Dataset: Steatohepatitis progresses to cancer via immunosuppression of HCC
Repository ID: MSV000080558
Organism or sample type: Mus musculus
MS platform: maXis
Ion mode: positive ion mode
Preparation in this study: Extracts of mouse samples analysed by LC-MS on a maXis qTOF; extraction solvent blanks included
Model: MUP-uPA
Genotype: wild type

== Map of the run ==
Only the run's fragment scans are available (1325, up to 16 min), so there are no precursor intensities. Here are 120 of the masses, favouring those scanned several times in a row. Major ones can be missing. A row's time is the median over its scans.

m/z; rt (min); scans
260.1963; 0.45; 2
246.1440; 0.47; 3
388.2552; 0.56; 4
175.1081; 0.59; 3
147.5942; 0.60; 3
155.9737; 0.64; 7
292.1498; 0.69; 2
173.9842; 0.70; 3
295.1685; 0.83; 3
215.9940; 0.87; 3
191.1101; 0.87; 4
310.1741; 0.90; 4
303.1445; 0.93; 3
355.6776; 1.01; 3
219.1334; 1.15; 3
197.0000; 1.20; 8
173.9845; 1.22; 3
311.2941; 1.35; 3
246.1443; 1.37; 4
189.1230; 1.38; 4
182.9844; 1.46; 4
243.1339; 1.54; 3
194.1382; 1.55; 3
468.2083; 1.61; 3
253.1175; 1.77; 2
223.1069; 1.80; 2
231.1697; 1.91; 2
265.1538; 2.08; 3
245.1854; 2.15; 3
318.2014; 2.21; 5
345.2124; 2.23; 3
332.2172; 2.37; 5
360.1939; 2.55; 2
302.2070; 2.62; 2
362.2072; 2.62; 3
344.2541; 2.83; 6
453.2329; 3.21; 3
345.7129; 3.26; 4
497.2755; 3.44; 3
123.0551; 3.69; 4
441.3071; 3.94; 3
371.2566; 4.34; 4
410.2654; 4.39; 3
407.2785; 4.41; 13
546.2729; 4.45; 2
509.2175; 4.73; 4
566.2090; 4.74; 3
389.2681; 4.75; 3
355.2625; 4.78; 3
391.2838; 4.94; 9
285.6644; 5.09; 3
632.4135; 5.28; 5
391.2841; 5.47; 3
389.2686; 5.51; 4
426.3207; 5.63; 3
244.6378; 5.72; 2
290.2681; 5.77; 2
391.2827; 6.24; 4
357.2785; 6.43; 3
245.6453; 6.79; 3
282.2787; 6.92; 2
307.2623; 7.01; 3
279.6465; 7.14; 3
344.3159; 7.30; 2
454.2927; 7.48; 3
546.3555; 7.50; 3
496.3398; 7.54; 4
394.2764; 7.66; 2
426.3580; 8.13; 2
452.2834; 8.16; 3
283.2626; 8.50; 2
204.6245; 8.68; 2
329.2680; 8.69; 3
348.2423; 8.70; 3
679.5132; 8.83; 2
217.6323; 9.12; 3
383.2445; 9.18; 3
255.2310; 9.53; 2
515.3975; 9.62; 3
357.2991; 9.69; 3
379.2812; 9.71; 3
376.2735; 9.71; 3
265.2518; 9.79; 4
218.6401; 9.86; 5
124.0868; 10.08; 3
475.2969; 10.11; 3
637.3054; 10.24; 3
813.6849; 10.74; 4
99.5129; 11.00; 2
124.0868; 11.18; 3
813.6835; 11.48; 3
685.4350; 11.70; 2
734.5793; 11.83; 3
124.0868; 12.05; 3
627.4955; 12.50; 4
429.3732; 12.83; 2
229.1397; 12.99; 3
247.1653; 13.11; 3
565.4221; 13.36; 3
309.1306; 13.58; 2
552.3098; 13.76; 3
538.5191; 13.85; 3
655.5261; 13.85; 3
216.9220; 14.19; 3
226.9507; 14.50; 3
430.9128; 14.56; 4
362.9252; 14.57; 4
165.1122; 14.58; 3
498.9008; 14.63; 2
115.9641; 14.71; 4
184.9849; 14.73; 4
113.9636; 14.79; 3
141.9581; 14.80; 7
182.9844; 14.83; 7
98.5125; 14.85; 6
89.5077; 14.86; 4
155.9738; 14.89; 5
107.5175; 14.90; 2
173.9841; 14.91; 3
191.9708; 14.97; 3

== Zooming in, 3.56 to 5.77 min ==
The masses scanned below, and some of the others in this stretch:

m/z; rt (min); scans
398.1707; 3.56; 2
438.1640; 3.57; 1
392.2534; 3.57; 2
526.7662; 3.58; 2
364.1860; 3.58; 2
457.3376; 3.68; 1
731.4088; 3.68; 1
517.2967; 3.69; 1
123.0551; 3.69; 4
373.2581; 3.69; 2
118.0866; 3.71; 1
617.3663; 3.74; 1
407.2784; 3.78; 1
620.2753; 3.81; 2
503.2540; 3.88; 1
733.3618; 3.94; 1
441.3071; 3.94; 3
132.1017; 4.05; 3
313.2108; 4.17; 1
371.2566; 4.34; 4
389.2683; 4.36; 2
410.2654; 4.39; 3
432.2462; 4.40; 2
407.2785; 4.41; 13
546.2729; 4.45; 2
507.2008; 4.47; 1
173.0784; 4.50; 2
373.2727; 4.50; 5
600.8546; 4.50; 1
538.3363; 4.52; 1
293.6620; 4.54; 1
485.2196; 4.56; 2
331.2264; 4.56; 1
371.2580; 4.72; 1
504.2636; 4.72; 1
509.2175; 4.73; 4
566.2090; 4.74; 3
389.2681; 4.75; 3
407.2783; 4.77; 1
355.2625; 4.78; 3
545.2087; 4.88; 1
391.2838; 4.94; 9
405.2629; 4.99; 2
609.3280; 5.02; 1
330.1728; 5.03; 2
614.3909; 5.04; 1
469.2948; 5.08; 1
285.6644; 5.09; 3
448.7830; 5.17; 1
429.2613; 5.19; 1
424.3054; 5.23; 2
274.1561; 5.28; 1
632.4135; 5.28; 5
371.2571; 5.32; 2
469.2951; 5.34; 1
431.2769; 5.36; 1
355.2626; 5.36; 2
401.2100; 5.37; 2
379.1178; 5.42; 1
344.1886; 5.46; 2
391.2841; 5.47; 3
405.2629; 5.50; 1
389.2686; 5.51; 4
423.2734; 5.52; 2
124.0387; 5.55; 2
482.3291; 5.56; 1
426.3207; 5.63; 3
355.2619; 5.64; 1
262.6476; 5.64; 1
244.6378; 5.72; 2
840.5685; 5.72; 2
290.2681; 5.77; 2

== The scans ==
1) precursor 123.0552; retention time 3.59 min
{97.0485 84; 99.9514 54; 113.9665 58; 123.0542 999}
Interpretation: Likely formula C6H6N2O ([M+H]+, ion C6H7N2O+).

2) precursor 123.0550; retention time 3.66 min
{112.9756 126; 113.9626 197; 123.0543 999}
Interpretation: Composition C6H7N2O+; not identified further. A better scan would help confirm this.

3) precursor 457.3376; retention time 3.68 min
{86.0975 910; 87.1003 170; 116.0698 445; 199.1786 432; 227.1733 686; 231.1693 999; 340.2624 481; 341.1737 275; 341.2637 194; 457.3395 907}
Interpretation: Best ion formula, uncertain: C23H45N4O5+.

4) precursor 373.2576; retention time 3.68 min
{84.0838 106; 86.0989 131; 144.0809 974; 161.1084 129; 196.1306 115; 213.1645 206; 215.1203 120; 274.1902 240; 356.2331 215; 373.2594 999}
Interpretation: Likely formula C21H32N4O2 ([M+H]+, ion C21H33N4O2+). A better scan would help confirm this.
Annotated peaks:
  373.2594: precursor
  356.2331: C21H30N3O2+ (NH3 lost)
  274.1902: C16H24N3O+ (C5H9NO lost)
  213.1645: C16H21+
  196.1306: C9H16N4O+•
  144.0809: C10H10N+

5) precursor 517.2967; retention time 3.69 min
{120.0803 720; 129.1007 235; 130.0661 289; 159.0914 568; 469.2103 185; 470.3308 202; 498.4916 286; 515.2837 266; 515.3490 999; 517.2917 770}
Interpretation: Fragments with one fitting formula: 159.0914 C10H11N2+, 120.0803 C8H10N+. Commonly read as 159.0914 (tryptophan immonium), 120.0803 (phenylalanine immonium), though other structures fit.

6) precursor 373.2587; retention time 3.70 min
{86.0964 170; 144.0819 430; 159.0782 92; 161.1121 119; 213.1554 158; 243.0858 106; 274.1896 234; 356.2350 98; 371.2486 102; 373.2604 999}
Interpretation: Composition C21H33N4O2+; not identified further. A better scan would help confirm this.

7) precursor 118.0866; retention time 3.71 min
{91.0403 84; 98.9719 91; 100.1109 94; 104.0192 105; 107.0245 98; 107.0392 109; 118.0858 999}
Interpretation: Composition C5H12NO2+; not identified further. A better scan would help confirm this.

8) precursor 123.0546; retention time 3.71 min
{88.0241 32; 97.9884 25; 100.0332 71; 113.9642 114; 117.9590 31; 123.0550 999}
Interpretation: Best ion formula, uncertain: C6H7N2O+. A better scan would help confirm this.

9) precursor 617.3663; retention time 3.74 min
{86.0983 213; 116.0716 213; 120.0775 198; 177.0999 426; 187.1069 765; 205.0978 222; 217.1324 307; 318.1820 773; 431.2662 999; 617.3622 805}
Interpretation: Best ion formula, uncertain: C31H49N6O7+. A better scan would help confirm this.
Annotated peaks:
  617.3622: precursor
  217.1324: C13H17N2O+
  205.0978: C11H13N2O2+
  187.1069: C8H15N2O3+

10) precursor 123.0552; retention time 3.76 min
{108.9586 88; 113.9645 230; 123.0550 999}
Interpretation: Composition C6H7N2O+; not identified further. A better scan would help confirm this.

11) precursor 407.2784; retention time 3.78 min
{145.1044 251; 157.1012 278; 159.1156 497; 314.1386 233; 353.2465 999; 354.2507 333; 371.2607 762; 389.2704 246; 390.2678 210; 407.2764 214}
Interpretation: Composition C24H39O5+; not identified further. Some main peaks are unassigned, so the spectrum may be mixed.

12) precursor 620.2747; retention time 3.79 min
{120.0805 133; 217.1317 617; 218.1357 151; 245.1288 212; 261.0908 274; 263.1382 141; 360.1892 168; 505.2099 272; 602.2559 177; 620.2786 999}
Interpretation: Fragments with one fitting formula: 120.0805 C8H10N+. Commonly read as 120.0805 (phenylalanine immonium), though other structures fit.

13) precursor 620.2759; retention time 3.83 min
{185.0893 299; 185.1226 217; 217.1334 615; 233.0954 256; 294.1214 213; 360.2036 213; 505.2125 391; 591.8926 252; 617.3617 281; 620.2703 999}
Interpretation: Likely formula C29H41N5O8S ([M+H]+, ion C29H42N5O8S+). A better scan would help confirm this.
Structure candidates for C29H41N5O8S [M+H]+, most likely first:
  CSCCC(NC(=O)C(N)CCC(=O)O)C(=O)N1CCCC1C(=O)NC(Cc1ccccc1)C(=O)N1CCCC1C(=O)O (in silico): 0.16
  other: 0.84
Annotated peaks:
  620.2703: precursor
  505.2125: C24H33N4O6S+
  294.1214: C9H20N5O4S+
  217.1334: C13H17N2O+

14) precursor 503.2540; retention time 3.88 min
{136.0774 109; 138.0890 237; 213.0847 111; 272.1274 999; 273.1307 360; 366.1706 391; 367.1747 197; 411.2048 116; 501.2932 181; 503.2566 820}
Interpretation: Not annotated.

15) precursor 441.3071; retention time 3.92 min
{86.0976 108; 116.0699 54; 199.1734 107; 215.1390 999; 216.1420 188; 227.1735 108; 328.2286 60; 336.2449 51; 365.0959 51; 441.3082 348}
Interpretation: Best ion formula, uncertain: C22H41N4O5+.
Annotated peaks:
  441.3082: precursor
  215.1390: C10H19N2O3+
  116.0699: C5H10NO2+

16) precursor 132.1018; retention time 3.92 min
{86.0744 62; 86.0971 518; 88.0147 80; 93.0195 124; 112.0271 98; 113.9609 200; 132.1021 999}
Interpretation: Composition C6H14NO2+; not identified further. A better scan would help confirm this.

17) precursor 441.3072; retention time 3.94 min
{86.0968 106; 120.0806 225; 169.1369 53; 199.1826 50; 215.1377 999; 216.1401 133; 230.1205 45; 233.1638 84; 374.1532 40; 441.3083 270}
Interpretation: Best ion formula, uncertain: C22H41N4O5+. A better scan would help confirm this.
Annotated peaks:
  441.3083: precursor
  233.1638: C14H21N2O+
  215.1377: C10H19N2O3+
  120.0806: C8H10N+
  86.0968: C5H12N+

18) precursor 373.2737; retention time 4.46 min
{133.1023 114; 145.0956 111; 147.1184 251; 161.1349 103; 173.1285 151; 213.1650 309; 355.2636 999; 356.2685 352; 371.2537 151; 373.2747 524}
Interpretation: Composition C24H37O3+; not identified further. Class: Steroids and steroid derivatives.
Annotated peaks:
  373.2747: precursor
  355.2636: C24H35O2+ (H2O lost)

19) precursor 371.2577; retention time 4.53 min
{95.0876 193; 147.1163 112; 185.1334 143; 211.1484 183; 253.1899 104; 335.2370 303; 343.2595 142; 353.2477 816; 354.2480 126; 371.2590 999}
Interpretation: Composition C24H35O3+; not identified further.
Annotated peaks:
  371.2590: precursor
  353.2477: C24H33O2+ (H2O lost)
  335.2370: C24H31O+ (2 H2O lost)
  211.1484: C16H19+
  147.1163: C11H15+

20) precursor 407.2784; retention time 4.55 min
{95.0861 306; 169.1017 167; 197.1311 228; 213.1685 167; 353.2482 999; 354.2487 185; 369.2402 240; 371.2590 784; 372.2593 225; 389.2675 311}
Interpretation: Composition C24H39O5+; not identified further. Class: Steroids and steroid derivatives.
Annotated peaks:
  389.2675: C24H37O4+ (H2O lost)
  371.2590: C24H35O3+ (2 H2O lost)
  353.2482: C24H33O2+ (3 H2O lost)
  197.1311: C15H17+
  169.1017: C13H13+
  95.0861: C7H11+

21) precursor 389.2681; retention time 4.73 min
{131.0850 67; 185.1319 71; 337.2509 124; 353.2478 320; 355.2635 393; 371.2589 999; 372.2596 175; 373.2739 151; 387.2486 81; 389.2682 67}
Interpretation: Composition C24H37O4+; not identified further. Class: Steroids and steroid derivatives.
Annotated peaks:
  389.2682: precursor
  371.2589: C24H35O3+ (H2O lost)
  353.2478: C24H33O2+ (2 H2O lost)
  185.1319: C14H17+
  131.0850: C10H11+

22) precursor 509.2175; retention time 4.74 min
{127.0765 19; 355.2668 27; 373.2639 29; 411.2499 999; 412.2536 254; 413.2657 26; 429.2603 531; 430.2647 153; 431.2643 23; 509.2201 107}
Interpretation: Likely formula C24H38O8S ([M+Na]+, ion C24H38NaO8S+). Class: Steroids and steroid derivatives.
Structure candidates for C24H38O8S [M+Na]+, most likely first:
  CC(CCC(=O)O)C1CCC2C3C(O)CC4CC(OS(=O)(=O)O)CCC4(C)C3CC(=O)C12C (in silico): 0.13
  CC(CCC(=O)O)C1CCC2C3C(OS(=O)(=O)O)CC4CC(=O)CCC4(C)C3CC(O)C12C: 0.13
  CC(CCC(=O)O)C1CCC2C3C(=O)CC4CC(O)CCC4(C)C3CC(OS(=O)(=O)O)C12C (in silico): 0.03
  other: 0.71
Annotated peaks:
  509.2201: precursor
  429.2603: C24H38NaO5+ (SO3 lost)
  411.2499: C24H36NaO4+ (H2O4S lost)

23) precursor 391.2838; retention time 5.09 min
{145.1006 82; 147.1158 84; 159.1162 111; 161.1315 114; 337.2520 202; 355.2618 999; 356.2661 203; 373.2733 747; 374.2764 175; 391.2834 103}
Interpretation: Composition C24H39O4+; not identified further. Class: Steroids and steroid derivatives.
Annotated peaks:
  391.2834: precursor
  373.2733: C24H37O3+ (H2O lost)
  355.2618: C24H35O2+ (2 H2O lost)
  337.2520: C24H33O+ (3 H2O lost)
  161.1315: C12H17+
  159.1162: C12H15+
  147.1158: C11H15+
  145.1006: C11H13+

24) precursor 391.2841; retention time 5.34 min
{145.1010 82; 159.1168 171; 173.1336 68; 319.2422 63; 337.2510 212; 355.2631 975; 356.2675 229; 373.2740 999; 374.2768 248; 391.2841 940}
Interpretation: Composition C24H39O4+; not identified further. Class: Steroids and steroid derivatives.
Annotated peaks:
  391.2841: precursor
  373.2740: C24H37O3+ (H2O lost)
  355.2631: C24H35O2+ (2 H2O lost)
  337.2510: C24H33O+ (3 H2O lost)
  319.2422: C24H31+
  159.1168: C12H15+
  145.1010: C11H13+

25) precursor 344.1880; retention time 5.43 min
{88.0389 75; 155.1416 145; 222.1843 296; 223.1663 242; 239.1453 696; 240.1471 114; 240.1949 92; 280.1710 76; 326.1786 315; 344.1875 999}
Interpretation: Likely formula C17H29NO4S ([M+H]+, ion C17H30NO4S+).
Annotated peaks:
  344.1875: precursor
  326.1786: C17H28NO3S+ (H2O lost)
  280.1710: C16H26NOS+ (CH2O2 + H2O lost)
  240.1949: C14H26NO2+
  239.1453: C14H23OS+
  222.1843: C14H24NO+
  88.0389: C3H6NO2+

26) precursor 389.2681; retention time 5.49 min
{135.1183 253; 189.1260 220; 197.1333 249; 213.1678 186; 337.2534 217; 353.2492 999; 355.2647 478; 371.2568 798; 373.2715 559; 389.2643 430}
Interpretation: Composition C24H37O4+; not identified further. A better scan would help confirm this.

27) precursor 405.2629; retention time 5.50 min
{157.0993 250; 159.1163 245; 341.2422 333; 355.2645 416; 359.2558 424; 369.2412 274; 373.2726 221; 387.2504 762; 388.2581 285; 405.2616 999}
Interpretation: Composition C24H37O5+; not identified further.

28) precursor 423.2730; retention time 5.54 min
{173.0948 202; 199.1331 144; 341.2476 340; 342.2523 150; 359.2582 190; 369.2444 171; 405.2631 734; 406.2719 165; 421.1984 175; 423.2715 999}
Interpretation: Composition C24H39O6+; not identified further.

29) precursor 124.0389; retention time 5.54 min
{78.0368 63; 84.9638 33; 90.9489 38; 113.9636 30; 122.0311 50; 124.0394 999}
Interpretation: Best ion formula, uncertain: C6H6NO2+.

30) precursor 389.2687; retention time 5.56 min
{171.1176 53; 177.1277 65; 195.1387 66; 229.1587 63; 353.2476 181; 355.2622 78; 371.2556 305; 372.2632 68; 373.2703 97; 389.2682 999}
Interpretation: Composition C24H37O4+; not identified further.
Structure candidates for C24H36O4 [M+H]+, most likely first:
  3,12-Diketocholanic acid, CC(CCC(=O)O)C1CCC2C3CCC4CC(=O)CCC4(C)C3CC(=O)C12C: 0.33
  3beta-Hydroxy-11-oxo-5beta-chol-8-en-24-oic Acid, CC(CCC(=O)O)C1CCC2C3=C(C(=O)CC21C)C1(C)CCC(O)CC1CC3: 0.07
  3alpha-Hydroxy-15-oxo-5beta-chol-8-en-24-oic Acid, CC(CCC(=O)O)C1CC(=O)C2C3=C(CCC21C)C1(C)CCC(O)CC1CC3: 0.05
  3,11-Dioxo-5beta-cholan-24-oic Acid, CC(CCC(=O)O)C1CCC2C3CCC4CC(=O)CCC4(C)C3C(=O)CC12C: 0.04
  3beta-Hydroxy-7-oxochol-5-en-24-oic Acid, CC(CCC(=O)O)C1CCC2C3C(=O)C=C4CC(O)CCC4(C)C3CCC12C: 0.04
  other: 0.47
Annotated peaks:
  389.2682: precursor
  372.2632: C24H36O3+•
  371.2556: C24H35O3+ (H2O lost)
  353.2476: C24H33O2+ (2 H2O lost)
  229.1587: C16H21O+
  195.1387: C12H19O2+
  177.1277: C12H17O+

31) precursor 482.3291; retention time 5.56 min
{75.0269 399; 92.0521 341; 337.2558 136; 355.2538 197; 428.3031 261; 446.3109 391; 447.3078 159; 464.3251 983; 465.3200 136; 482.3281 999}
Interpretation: Composition C27H48NO4S+; not identified further. A better scan would help confirm this.

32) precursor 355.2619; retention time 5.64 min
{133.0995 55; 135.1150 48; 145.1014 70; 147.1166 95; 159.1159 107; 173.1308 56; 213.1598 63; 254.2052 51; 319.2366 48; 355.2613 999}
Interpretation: Composition C24H35O2+; not identified further.

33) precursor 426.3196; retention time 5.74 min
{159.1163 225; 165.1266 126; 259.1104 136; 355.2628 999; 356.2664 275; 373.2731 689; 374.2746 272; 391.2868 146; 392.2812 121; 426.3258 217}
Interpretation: Composition C24H44NO5+; not identified further. Class: Steroids and steroid derivatives.
Structure candidates for C24H40O5 [M+NH4]+, most likely first:
  cholic acid, CC(CCC(=O)O)C1CCC2C3C(O)CC4CC(O)CCC4(C)C3CC(O)C12C: 0.07
  1,3,12-Trihydroxycholan-24-oic acid, CC(CCC(=O)O)C1CCC2C3CCC4CC(O)CC(O)C4(C)C3CC(O)C12C: 0.05
  1beta,3alpha,7alpha-Trihydroxy-5beta-cholan-24-oic Acid, CC(CCC(=O)O)C1CCC2C3C(O)CC4CC(O)CC(O)C4(C)C3CCC12C: 0.03
  other: 0.85
Annotated peaks:
  426.3258: precursor
  373.2731: C24H37O3+ (2 H2O + NH3 lost)
  355.2628: C24H35O2+
  165.1266: C11H17O+
  159.1163: C12H15+

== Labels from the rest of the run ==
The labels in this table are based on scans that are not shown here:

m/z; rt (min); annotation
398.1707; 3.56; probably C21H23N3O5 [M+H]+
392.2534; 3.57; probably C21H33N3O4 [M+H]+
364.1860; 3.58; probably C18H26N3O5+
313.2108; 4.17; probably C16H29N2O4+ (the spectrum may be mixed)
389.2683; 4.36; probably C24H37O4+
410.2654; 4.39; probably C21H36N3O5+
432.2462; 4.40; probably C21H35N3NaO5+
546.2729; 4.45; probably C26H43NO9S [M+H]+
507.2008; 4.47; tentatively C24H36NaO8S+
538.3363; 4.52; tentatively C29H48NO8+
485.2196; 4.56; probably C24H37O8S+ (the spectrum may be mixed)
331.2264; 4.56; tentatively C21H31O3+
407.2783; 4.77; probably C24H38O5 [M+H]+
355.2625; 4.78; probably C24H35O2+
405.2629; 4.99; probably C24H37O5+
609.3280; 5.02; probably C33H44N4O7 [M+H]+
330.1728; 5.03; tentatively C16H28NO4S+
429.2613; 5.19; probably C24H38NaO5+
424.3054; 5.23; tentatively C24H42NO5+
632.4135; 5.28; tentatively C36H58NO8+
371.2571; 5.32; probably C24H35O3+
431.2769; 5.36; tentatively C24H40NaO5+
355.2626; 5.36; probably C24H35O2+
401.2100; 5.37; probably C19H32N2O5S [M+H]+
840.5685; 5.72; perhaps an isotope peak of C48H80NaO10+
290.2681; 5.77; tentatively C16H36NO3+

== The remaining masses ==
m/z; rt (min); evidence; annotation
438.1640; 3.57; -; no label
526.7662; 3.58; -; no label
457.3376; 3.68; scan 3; tentatively C23H45N4O5+
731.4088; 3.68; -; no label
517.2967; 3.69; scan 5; no label
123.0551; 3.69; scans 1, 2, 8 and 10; probably C6H6N2O [M+H]+
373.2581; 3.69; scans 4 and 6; probably C21H32N4O2 [M+H]+
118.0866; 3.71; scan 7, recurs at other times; probably C5H12NO2+ (perhaps background, or a peak's tail)
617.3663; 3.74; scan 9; tentatively C31H49N6O7+
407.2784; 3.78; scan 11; probably C24H39O5+ (the spectrum may be mixed)
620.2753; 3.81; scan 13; probably C29H41N5O8S [M+H]+
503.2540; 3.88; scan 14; no label
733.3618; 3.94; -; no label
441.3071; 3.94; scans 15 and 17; tentatively C22H41N4O5+
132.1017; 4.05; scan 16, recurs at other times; probably C6H14NO2+ (perhaps background, or a peak's tail)
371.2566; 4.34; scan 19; C24H35O3+
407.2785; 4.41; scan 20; C24H39O5+
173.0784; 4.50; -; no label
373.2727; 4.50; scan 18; C24H37O3+
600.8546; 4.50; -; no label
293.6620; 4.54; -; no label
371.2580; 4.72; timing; probably [M+H-2H2O]+ of the molecule that gives 407.2783 (C24H38O5)
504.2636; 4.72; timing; probably [M+NH4]+ of the molecule that gives 509.2175 (C24H38O8S)
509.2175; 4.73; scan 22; probably C24H38O8S [M+Na]+
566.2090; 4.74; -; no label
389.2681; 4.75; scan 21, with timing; probably [M+H-H2O]+ of the molecule that gives 407.2783 (C24H38O5)
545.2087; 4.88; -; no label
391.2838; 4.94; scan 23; C24H39O4+
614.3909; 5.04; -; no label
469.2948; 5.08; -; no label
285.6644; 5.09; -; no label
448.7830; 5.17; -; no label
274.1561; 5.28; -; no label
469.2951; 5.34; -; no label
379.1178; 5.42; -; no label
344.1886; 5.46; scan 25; probably C17H29NO4S [M+H]+
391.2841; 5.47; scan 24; C24H39O4+
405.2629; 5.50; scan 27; probably C24H37O5+
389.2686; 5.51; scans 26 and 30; probably C24H37O4+
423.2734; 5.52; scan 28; probably C24H39O6+
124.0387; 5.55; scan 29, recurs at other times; tentatively C6H6NO2+ (perhaps background, or a peak's tail)
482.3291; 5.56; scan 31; probably C27H48NO4S+
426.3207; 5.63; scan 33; C24H44NO5+
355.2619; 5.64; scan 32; probably C24H35O2+
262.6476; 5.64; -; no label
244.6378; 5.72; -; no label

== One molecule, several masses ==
- At 4.73 min, 2 masses probably come from one molecule, C24H38O8S: 509.2175 [M+Na]+ and 504.2636 [M+NH4]+.
- At 4.77 min, 3 masses probably come from one molecule, C24H38O5: 407.2783 [M+H]+, 389.2681 [M+H-H2O]+ and 371.2580 [M+H-2H2O]+.